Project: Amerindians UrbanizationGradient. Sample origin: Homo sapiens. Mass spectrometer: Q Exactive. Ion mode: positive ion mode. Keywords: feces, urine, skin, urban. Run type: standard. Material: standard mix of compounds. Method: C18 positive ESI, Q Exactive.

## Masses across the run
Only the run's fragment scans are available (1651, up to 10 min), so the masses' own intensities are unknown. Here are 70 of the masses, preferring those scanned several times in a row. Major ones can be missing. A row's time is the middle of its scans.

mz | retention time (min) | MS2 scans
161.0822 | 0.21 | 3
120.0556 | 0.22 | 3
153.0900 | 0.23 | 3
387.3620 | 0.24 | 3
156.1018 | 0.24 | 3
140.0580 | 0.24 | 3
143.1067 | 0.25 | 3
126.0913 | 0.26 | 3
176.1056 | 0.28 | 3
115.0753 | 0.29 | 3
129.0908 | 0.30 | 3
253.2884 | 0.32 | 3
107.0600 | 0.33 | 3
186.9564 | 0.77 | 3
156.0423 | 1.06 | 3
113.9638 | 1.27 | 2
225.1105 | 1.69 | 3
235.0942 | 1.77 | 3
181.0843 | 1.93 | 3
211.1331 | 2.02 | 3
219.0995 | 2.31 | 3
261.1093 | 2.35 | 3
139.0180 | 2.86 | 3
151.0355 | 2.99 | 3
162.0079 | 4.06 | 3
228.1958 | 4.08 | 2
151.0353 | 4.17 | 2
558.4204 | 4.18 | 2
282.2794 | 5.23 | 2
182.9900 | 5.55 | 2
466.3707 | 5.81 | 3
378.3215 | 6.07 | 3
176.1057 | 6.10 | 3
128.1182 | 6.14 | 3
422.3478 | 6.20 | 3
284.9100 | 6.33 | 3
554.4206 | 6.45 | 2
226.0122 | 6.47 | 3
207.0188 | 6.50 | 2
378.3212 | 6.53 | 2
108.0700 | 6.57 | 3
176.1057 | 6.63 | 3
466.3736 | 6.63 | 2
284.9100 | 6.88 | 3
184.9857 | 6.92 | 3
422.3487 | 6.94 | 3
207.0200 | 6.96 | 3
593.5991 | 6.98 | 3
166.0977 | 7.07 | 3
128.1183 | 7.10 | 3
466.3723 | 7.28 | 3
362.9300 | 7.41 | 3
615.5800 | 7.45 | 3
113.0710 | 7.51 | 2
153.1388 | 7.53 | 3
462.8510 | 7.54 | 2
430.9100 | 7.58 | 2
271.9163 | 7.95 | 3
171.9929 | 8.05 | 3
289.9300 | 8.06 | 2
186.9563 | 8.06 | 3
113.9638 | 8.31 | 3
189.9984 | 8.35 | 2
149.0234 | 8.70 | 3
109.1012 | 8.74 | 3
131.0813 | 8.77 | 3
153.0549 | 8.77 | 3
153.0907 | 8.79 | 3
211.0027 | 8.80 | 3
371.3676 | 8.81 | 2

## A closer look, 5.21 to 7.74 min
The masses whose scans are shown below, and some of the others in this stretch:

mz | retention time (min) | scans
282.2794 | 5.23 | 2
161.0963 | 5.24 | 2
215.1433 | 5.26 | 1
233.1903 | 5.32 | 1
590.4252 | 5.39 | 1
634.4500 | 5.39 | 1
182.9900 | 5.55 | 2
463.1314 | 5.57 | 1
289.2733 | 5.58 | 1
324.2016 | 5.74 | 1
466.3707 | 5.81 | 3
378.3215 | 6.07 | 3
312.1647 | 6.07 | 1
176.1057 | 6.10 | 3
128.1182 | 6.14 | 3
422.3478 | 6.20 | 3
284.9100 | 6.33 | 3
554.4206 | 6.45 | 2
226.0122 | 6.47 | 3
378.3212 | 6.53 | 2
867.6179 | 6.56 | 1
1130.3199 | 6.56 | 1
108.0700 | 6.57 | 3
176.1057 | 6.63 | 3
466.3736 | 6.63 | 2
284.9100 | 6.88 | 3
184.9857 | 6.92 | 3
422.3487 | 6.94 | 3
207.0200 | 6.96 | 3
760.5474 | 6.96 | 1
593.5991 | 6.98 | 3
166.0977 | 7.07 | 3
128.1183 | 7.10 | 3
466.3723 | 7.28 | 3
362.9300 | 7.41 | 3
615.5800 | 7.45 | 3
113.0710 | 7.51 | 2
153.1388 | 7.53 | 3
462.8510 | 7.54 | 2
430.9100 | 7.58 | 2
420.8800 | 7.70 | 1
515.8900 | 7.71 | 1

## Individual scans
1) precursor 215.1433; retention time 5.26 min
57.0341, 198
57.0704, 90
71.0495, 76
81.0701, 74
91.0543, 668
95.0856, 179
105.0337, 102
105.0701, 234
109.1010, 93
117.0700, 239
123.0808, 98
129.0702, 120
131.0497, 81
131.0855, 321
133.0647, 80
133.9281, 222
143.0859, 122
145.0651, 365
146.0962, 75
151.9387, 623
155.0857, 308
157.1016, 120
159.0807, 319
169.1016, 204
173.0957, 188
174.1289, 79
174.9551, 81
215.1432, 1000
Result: Ion formula C15H19O+; adduct and structure open. Confidence 0.98.
Peak formulas, by exact mass: 215.1432 = precursor | 173.0957 = C12H13O+ loss of C3H6 | 169.1016 = C13H13+ loss of C2H6O | 159.0807 = C11H11O+ loss of C4H8 | 157.1016 = C12H13+ loss of C3H6O | 155.0857 = C12H11+ loss of C3H8O | 145.0651 = C10H9O+ loss of C5H10 | 143.0859 = C11H11+ loss of C4H8O | 133.0647 = C9H9O+ loss of C6H10 | 131.0855 = C10H11+ loss of C5H8O | 131.0497 = C9H7O+ loss of C6H12 | 129.0702 = C10H9+ loss of C5H10O | 123.0808 = C8H11O+ loss of C7H8 | 117.0700 = C9H9+ loss of C6H10O | 109.1010 = C8H13+ | 105.0701 = C8H9+ | 105.0337 = C7H5O+ | 95.0856 = C7H11+ | 91.0543 = C7H7+ | 81.0701 = C6H9+ | 71.0495 = C4H7O+ | 57.0704 = C4H9+ | 57.0341 = C3H5O+

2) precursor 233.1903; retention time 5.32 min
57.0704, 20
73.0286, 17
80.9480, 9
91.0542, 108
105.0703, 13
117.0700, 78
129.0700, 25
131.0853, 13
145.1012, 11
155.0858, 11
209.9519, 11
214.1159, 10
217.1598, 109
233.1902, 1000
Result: Ion formula C16H25O+; adduct and structure open. Confidence 0.99.
Peak formulas, by exact mass: 233.1902 = precursor | 217.1598 = C15H21O+ loss of CH4 | 145.1012 = C11H13+ loss of C5H12O | 131.0853 = C10H11+ | 117.0700 = C9H9+ | 105.0703 = C8H9+ | 91.0542 = C7H7+ | 57.0704 = C4H9+

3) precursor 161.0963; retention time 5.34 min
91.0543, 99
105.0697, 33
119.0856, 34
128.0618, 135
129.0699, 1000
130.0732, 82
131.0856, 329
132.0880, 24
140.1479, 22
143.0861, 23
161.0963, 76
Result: Ion formula C11H13O+; adduct and structure open. Confidence 0.97.
Peak formulas, by exact mass: 161.0963 = precursor | 131.0856 = C10H11+ loss of CH2O | 129.0699 = C10H9+ loss of CH4O | 128.0618 = C10H8+• | 91.0543 = C7H7+ loss of C4H6O

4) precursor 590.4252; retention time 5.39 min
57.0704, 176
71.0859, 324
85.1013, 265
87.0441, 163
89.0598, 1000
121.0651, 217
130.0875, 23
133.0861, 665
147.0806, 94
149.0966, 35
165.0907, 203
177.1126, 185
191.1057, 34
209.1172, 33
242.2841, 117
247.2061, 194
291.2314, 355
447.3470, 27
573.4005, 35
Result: Ion C31H60NO9+, likely [M+NH4]+ of C31H56O9; structure open. Confidence 0.98. Class: Phenol ethers.
Candidates for C31H56O9 [M+NH4]+, with the chance of each: CCCCCCCCCc1ccc(OCCOCCOCCOCCOCCOCCOCCOCCO)cc1, p=0.42 | CCCCCCC(C)(C)c1ccc(OCCOCCOCCOCCOCCOCCOCCOCCO)cc1, p=0.07 | CCC(C)CCC(CC)c1ccc(OCCOCCOCCOCCOCCOCCOCCOCCO)cc1, p=0.03 | other, p=0.48
Peak formulas, by exact mass: 291.2314 = C19H31O2+ | 247.2061 = C17H27O+ | 242.2841 = C16H36N+ | 165.0907 = C10H13O2+ | 147.0806 = C10H11O+ | 121.0651 = C8H9O+ | 87.0441 = C4H7O2+ | 85.1013 = C6H13+ | 71.0859 = C5H11+ | 57.0704 = C4H9+

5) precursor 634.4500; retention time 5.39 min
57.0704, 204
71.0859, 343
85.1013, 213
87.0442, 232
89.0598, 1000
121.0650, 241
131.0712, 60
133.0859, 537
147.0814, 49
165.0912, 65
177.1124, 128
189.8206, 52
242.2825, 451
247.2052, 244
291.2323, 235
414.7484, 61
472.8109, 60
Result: Tentatively Nonoxynol-9, CCCCCCCCCc1ccc(OCCOCCOCCOCCOCCOCCOCCOCCOCCO)cc1 (C33H60O10, [M+NH4]+). Confidence 0.52.
Candidates for C33H60O10 [M+NH4]+, with the chance of each: Nonoxynol-9, CCCCCCCCCc1ccc(OCCOCCOCCOCCOCCOCCOCCOCCOCCO)cc1, p=0.52 | CCCCCCC(C)(C)c1ccc(OCCOCCOCCOCCOCCOCCOCCOCCOCCO)cc1, p=0.08 | CCC(C)CC(C)(CC)c1ccc(OCCOCCOCCOCCOCCOCCOCCOCCOCCO)cc1, p=0.06 | CCC(C)CCC(CC)c1ccc(OCCOCCOCCOCCOCCOCCOCCOCCOCCO)cc1, p=0.06 | other, p=0.28
Peak formulas, by exact mass: 291.2323 = C19H31O2+ | 247.2052 = C17H27O+ | 177.1124 = C8H17O4+ | 165.0912 = C10H13O2+ | 147.0814 = C10H11O+ | 133.0859 = C6H13O3+ | 131.0712 = C6H11O3+ | 121.0650 = C8H9O+ | 89.0598 = C4H9O2+ | 87.0442 = C4H7O2+ | 85.1013 = C6H13+ | 71.0859 = C5H11+ | 57.0704 = C4H9+

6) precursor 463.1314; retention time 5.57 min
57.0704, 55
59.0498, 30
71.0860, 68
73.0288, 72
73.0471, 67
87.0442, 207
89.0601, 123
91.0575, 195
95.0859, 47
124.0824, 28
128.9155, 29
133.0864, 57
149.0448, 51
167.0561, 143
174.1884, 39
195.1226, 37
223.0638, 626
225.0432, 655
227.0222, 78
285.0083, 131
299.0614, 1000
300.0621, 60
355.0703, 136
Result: Reads as siloxane background ion. Confidence 0.92.

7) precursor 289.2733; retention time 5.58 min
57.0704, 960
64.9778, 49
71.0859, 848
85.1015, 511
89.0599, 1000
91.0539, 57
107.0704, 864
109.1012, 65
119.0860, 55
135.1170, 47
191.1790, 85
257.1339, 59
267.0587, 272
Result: Ion C17H37O3+, likely [M+H]+ of C17H36O3; structure open. Confidence 0.98. Class: Organooxygen compounds.
Candidates for C17H36O3 [M+H]+, with the chance of each: 2-(2-tridecoxyethoxy)ethanol, CCCCCCCCCCCCCOCCOCCO, p=0.27 | other, p=0.73
Peak formulas, by exact mass: 191.1790 = C14H23+ | 135.1170 = C10H15+ | 109.1012 = C8H13+ | 107.0704 = C4H11O3+ | 85.1015 = C6H13+ | 71.0859 = C5H11+ | 57.0704 = C4H9+

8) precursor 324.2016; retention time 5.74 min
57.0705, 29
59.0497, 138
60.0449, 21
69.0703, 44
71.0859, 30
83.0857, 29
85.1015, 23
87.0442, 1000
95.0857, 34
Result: Ion C14H30NO7+, likely [M+NH4]+ of C14H26O7; structure open. Confidence 0.73.
Peak formulas, by exact mass: 87.0442 = C4H7O2+ | 69.0703 = C5H9+ | 59.0497 = C3H7O+

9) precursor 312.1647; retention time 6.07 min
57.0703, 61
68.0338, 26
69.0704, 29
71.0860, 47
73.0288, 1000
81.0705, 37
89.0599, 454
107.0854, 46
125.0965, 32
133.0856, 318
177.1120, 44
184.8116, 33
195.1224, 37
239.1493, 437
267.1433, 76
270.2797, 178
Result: Ion C12H26NO8+, likely [M+NH4]+ of C12H22O8; structure open. Confidence 0.73. Class: Carboxylic acids and derivatives.
Candidates for C12H22O8 [M+NH4]+, with the chance of each: O=COCCOCCOCCOCCOCCOC=O (in silico), p=0.18 | other, p=0.82
Peak formulas, by exact mass: 267.1433 = C11H23O7+ loss of CH3NO | 239.1493 = C10H23O6+ loss of C2H3NO2 | 177.1120 = C8H17O4+ | 133.0856 = C6H13O3+ | 107.0854 = C8H11+ | 89.0599 = C4H9O2+ | 73.0288 = C3H5O2+ | 71.0860 = C5H11+ | 57.0703 = C4H9+

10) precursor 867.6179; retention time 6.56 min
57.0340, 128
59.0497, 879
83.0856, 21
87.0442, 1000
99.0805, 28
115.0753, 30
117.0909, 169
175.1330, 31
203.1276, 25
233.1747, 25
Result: Low-mass fragments fit 87.0442 C4H7O2+, 59.0497 C3H7O+, 57.0340 C3H5O+. Formula: undetermined. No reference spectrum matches.

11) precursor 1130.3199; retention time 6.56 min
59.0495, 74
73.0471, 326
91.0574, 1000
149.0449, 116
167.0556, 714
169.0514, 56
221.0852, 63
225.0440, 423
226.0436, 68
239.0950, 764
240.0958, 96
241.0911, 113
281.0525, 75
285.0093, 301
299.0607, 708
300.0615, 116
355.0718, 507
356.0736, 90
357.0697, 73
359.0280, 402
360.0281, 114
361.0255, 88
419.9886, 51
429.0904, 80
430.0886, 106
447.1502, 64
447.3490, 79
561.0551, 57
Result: Reads as siloxane background ion. Confidence 0.95.

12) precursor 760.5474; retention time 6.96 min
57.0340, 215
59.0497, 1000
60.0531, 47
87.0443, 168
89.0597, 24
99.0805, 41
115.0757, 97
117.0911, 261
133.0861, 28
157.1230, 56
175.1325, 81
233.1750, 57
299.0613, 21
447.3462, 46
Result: Low-mass fragments fit 157.1230 C9H17O2+, 115.0757 C6H11O2+, 87.0443 C4H7O2+, 59.0497 C3H7O+, 57.0340 C3H5O+. Formula: undetermined. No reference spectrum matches.

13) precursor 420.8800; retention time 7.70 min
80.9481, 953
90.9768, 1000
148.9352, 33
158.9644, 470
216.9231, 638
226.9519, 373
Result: Reads as inorganic or metal-containing ion. Confidence 0.80.

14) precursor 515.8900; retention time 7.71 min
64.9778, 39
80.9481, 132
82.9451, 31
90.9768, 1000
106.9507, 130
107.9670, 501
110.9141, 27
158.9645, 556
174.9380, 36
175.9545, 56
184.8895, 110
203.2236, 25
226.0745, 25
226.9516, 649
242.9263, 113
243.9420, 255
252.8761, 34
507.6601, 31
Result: Reads as inorganic or metal-containing ion. Confidence 0.80.

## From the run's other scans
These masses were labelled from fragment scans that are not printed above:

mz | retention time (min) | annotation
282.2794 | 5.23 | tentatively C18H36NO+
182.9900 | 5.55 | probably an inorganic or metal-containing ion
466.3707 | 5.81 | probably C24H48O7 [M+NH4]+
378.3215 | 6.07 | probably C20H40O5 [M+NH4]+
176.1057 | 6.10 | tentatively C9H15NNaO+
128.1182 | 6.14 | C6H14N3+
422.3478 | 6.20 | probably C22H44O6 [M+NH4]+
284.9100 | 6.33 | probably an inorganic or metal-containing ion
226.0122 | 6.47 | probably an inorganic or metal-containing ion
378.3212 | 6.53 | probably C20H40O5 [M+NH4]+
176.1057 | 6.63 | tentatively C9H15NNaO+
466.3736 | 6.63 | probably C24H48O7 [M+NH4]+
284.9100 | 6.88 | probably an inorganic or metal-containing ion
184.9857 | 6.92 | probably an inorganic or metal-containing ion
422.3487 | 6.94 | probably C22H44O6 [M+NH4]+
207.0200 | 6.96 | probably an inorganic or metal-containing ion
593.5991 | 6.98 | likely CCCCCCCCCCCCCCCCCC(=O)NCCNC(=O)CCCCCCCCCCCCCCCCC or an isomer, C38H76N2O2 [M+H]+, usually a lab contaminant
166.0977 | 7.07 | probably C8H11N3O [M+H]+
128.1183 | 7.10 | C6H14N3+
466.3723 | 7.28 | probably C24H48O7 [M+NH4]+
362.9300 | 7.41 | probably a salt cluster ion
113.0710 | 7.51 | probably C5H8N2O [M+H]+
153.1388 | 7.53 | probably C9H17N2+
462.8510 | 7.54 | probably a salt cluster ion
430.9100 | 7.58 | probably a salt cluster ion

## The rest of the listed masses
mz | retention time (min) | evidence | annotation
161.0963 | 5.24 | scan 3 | C11H13O+
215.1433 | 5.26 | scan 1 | C15H19O+
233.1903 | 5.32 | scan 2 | C16H25O+
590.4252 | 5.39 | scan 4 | probably C31H56O9 [M+NH4]+, in a PEG-type series, so probably a contaminant
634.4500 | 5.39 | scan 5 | tentatively Nonoxynol-9, C33H60O10 [M+NH4]+, usually a lab contaminant
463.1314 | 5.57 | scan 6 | probably a siloxane background ion
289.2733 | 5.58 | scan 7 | probably C17H36O3 [M+H]+
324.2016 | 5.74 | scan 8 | probably C14H26O7 [M+NH4]+
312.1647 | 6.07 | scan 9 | probably C12H22O8 [M+NH4]+
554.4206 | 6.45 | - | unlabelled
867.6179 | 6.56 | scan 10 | unlabelled
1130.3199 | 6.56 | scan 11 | probably a siloxane background ion
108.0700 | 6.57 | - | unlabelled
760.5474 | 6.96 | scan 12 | unlabelled
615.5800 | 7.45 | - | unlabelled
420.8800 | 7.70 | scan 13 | probably an inorganic or metal-containing ion
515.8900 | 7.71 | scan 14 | probably an inorganic or metal-containing ion